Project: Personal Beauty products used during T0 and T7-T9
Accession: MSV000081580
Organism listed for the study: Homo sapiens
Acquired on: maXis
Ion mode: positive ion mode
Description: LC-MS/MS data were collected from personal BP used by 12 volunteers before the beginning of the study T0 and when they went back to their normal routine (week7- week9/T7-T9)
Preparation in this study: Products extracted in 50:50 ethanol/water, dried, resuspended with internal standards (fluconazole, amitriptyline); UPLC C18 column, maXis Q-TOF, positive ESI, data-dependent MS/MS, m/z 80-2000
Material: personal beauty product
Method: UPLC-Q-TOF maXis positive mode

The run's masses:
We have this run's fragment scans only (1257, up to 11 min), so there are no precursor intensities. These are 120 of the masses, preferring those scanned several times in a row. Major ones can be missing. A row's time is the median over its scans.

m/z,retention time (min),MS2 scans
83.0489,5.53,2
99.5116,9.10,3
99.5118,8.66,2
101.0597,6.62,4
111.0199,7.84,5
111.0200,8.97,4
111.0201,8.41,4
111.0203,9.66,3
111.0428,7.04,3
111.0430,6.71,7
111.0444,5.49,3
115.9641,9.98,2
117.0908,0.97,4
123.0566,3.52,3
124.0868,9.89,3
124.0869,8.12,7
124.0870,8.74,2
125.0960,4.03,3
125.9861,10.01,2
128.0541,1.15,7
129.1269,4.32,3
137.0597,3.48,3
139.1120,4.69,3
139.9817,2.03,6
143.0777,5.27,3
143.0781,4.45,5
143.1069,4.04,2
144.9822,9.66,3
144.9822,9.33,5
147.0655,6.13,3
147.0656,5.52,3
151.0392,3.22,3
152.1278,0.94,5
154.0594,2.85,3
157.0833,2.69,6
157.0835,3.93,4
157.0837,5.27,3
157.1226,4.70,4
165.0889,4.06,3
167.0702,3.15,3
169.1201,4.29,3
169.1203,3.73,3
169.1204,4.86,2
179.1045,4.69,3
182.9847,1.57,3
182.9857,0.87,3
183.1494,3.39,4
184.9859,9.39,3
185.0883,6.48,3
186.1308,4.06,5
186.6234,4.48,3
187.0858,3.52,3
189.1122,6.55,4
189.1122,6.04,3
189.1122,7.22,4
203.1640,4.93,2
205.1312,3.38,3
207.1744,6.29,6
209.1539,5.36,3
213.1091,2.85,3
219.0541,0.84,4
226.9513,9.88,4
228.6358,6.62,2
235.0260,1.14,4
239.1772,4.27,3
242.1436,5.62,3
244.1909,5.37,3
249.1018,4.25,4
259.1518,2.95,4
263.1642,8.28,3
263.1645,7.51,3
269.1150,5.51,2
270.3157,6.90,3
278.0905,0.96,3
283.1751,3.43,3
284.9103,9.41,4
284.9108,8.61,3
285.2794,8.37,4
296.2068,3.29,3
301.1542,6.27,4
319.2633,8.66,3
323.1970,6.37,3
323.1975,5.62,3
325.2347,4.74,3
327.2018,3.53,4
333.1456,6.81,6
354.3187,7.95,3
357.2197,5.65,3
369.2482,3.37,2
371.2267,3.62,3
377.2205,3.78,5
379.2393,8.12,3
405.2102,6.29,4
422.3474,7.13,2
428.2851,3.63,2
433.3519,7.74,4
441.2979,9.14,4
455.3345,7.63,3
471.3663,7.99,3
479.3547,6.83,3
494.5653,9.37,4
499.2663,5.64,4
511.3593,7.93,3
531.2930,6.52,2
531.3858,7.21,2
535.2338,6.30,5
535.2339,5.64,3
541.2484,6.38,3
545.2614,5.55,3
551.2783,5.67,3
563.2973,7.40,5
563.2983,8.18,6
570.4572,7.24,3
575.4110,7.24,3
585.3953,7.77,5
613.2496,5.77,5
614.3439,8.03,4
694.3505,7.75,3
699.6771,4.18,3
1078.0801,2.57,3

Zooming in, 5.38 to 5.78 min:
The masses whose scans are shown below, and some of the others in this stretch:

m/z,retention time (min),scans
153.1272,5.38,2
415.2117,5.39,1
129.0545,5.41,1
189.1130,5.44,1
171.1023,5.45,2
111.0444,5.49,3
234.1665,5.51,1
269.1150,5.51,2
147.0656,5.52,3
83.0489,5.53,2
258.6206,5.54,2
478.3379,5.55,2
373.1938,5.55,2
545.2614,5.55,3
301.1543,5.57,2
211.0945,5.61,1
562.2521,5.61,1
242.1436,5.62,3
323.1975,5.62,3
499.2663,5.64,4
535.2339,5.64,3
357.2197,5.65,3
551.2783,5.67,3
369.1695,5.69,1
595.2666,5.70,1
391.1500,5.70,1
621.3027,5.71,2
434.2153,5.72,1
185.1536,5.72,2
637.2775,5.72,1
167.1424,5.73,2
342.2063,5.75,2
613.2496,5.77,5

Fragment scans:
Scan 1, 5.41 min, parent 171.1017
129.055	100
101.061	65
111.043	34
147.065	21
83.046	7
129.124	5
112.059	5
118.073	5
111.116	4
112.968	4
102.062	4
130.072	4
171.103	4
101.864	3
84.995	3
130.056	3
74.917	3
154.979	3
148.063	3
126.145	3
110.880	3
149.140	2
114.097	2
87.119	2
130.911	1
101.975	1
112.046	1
Ion formula C9H15O3+; adduct and structure open. This scan alone may not settle the call.

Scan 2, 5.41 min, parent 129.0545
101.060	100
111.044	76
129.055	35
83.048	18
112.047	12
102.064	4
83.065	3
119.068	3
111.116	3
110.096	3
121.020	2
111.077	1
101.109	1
C6H9O3+; most likely C6H8O3 as [M+H]+. No structure assigned.

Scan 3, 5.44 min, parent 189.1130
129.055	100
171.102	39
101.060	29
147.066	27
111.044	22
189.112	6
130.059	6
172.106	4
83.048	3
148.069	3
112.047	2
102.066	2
Ion formula C9H17O4+; adduct and structure open.

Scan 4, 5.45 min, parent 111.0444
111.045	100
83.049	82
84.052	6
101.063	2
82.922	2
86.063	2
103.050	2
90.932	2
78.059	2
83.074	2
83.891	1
Appears at about the same time as scan 2, and together they fit one molecule, C6H8O3, as [M+H]+ there and [M+H-H2O]+ here. The ion is then C6H7O2+.
Ranked candidates for C6H6O2 [M+H]+: 5-Methylfurfural, Cc1ccc(C=O)o1 0.19; not listed 0.81

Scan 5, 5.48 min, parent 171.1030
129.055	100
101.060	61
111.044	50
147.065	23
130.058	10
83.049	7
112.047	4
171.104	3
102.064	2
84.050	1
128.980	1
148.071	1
Ion formula C9H15O3+; adduct and structure open.

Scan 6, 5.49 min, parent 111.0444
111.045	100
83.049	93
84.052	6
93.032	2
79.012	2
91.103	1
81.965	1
Elutes with scan 2, and together they fit one molecule, C6H8O3, as [M+H]+ there and [M+H-H2O]+ here. The ion is then C6H7O2+.
Ranked candidates for C6H6O2 [M+H]+: 5-Methylfurfural, Cc1ccc(C=O)o1 0.11; not listed 0.89

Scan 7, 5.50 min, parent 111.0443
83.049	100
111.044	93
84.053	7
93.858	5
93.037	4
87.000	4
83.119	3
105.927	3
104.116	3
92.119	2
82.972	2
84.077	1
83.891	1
Comes out with scan 2, and the two masses fit one molecule, C6H8O3, as [M+H]+ there and [M+H-H2O]+ here. The ion is then C6H7O2+.
Ranked candidates for C6H6O2 [M+H]+: 5-Methylfurfural, Cc1ccc(C=O)o1 0.19; not listed 0.81

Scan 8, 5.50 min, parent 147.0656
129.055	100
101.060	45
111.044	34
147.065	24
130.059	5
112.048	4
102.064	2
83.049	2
Ion formula C6H11O4+; adduct and structure open.

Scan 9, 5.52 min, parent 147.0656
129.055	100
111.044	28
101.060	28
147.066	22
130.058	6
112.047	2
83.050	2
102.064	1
Ion formula C6H11O4+; adduct and structure open.

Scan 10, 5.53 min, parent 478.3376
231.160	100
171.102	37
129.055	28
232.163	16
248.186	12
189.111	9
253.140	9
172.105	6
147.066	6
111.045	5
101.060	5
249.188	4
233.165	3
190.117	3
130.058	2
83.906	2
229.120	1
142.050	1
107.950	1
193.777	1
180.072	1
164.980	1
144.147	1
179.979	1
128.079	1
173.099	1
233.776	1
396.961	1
Tentative composition C24H48NO8+.

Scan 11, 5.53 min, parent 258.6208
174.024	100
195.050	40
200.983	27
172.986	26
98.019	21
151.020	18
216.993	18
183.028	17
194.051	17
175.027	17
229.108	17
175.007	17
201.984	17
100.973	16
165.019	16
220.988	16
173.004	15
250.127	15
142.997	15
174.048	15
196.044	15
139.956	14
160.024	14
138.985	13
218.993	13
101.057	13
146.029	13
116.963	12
No annotation.

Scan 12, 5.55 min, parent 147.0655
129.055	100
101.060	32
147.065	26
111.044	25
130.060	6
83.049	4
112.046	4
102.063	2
Ion formula C6H11O4+; adduct and structure open.

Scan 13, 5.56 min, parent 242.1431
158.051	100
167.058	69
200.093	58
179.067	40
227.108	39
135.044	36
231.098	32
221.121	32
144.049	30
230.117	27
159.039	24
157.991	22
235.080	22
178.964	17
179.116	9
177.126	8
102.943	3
Ion formula C10H20N5S+; adduct and structure open. Some main peaks are unassigned, so the spectrum may be mixed.

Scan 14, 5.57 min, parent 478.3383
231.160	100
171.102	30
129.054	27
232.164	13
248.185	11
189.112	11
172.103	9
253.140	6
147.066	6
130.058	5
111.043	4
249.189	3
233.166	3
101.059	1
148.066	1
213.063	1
Tentative composition C24H48NO8+.

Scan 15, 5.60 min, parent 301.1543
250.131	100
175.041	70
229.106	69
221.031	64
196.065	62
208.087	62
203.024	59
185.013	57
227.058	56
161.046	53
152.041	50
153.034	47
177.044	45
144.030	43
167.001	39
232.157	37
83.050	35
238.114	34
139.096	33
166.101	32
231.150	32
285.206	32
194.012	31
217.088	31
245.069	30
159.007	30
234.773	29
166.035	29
Fragments with one fitting formula: 83.050 C5H7O+.

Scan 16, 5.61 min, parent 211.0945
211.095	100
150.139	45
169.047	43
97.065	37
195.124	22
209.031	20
Tentative composition C9H16NaO4+. Another ion of the same compound would help confirm this.

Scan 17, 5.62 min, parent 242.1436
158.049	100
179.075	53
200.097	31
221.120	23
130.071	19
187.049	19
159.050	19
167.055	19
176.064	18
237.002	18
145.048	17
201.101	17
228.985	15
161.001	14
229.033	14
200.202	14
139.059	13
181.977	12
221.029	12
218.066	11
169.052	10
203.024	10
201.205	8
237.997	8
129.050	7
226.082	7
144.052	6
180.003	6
Tentatively Prometryn, CSc1nc(NC(C)C)nc(NC(C)C)n1 (C10H19N5S, [M+H]+). Some main peaks are unassigned, so the spectrum may be mixed.

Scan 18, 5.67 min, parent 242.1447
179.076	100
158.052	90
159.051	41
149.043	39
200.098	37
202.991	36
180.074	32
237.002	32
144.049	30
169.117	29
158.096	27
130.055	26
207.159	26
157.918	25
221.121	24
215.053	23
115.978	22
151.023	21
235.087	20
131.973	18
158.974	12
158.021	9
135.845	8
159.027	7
Tentative composition C10H20N5S+. This scan alone may not settle the call. Some main peaks are unassigned, so the spectrum may be mixed.

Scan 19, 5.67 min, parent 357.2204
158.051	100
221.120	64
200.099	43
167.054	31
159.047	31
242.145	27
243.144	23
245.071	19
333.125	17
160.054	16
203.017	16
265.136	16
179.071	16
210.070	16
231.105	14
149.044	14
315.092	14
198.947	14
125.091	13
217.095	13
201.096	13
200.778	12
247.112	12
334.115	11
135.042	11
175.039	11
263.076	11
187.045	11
Ranked ion formulas (unconfirmed): C18H33N2O3S+, score 0.09.

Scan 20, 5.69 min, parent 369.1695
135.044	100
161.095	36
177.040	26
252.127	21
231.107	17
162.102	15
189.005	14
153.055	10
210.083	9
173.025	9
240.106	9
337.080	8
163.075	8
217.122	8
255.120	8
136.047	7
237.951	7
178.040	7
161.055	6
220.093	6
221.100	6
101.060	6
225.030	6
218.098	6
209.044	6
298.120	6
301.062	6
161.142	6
Tentative composition C22H25O5+.

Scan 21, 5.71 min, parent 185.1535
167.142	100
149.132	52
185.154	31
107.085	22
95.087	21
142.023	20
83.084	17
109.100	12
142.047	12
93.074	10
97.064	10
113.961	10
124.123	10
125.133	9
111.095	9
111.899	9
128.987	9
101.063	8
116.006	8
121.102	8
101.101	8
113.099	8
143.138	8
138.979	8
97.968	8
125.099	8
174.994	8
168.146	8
Ion formula C11H21O2+; adduct and structure open.
Ranked candidates for C11H20O2 [M+H]+: delta-Undecalactone, CCCCCCC1CCCC(=O)O1 0.21; gamma-Undecalactone, CCCCCCCC1CCC(=O)O1 0.10; CCCCCCC1(C)CCC(=O)O1 0.10; 5-methyl-6-pentyloxan-2-one, CCCCCC1OC(=O)CCC1C 0.10; 9-Methyldecano-4-lactone, CC(C)CCCCC1CCC(=O)O1 0.07; not listed 0.42

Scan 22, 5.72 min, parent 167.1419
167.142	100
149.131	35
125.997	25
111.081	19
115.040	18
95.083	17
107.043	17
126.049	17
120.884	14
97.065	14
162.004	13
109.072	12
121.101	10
Ion formula C11H19O+; adduct and structure open. This scan alone may not settle the call.

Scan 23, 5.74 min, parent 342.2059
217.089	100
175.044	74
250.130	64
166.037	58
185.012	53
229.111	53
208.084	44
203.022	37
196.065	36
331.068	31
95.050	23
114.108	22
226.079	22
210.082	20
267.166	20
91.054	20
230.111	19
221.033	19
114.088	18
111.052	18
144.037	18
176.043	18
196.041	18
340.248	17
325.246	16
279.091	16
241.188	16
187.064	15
Tentative composition C21H28NO3+. Some main peaks are unassigned, so the spectrum may be mixed.

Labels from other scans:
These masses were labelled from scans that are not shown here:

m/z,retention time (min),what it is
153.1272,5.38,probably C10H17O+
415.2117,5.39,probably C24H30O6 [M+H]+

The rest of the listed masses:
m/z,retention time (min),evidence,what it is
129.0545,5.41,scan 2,probably C6H8O3 [M+H]+
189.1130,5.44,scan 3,C9H17O4+
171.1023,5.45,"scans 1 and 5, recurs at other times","probably C9H15O3+ (perhaps background, or a peak's tail)"
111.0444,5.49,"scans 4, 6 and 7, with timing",probably [M+H-H2O]+ of the molecule that gives 129.0545 (C6H8O3)
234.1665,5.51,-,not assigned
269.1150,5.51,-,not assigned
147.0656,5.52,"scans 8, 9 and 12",C6H11O4+
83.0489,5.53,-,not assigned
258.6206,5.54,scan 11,not assigned
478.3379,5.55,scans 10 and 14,tentatively C24H48NO8+
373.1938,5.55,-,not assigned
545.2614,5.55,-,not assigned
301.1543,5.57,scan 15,not assigned
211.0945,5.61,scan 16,tentatively C9H16NaO4+
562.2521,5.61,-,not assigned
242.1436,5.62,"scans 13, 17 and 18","tentatively Prometryn, C10H19N5S [M+H]+ (the spectrum may be mixed)"
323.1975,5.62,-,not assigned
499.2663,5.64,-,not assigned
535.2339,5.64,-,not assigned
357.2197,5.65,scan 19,not assigned
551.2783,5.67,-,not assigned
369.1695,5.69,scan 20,tentatively C22H25O5+
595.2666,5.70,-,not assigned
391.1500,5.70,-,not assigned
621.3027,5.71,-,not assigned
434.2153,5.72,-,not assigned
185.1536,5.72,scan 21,C11H21O2+
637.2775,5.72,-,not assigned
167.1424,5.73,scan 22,probably C11H19O+
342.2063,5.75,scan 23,tentatively C21H28NO3+ (the spectrum may be mixed)
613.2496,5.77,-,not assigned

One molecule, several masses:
- At 5.41 min, 2 masses probably come from one molecule, C6H8O3: 129.0545 [M+H]+ and 111.0444 [M+H-H2O]+.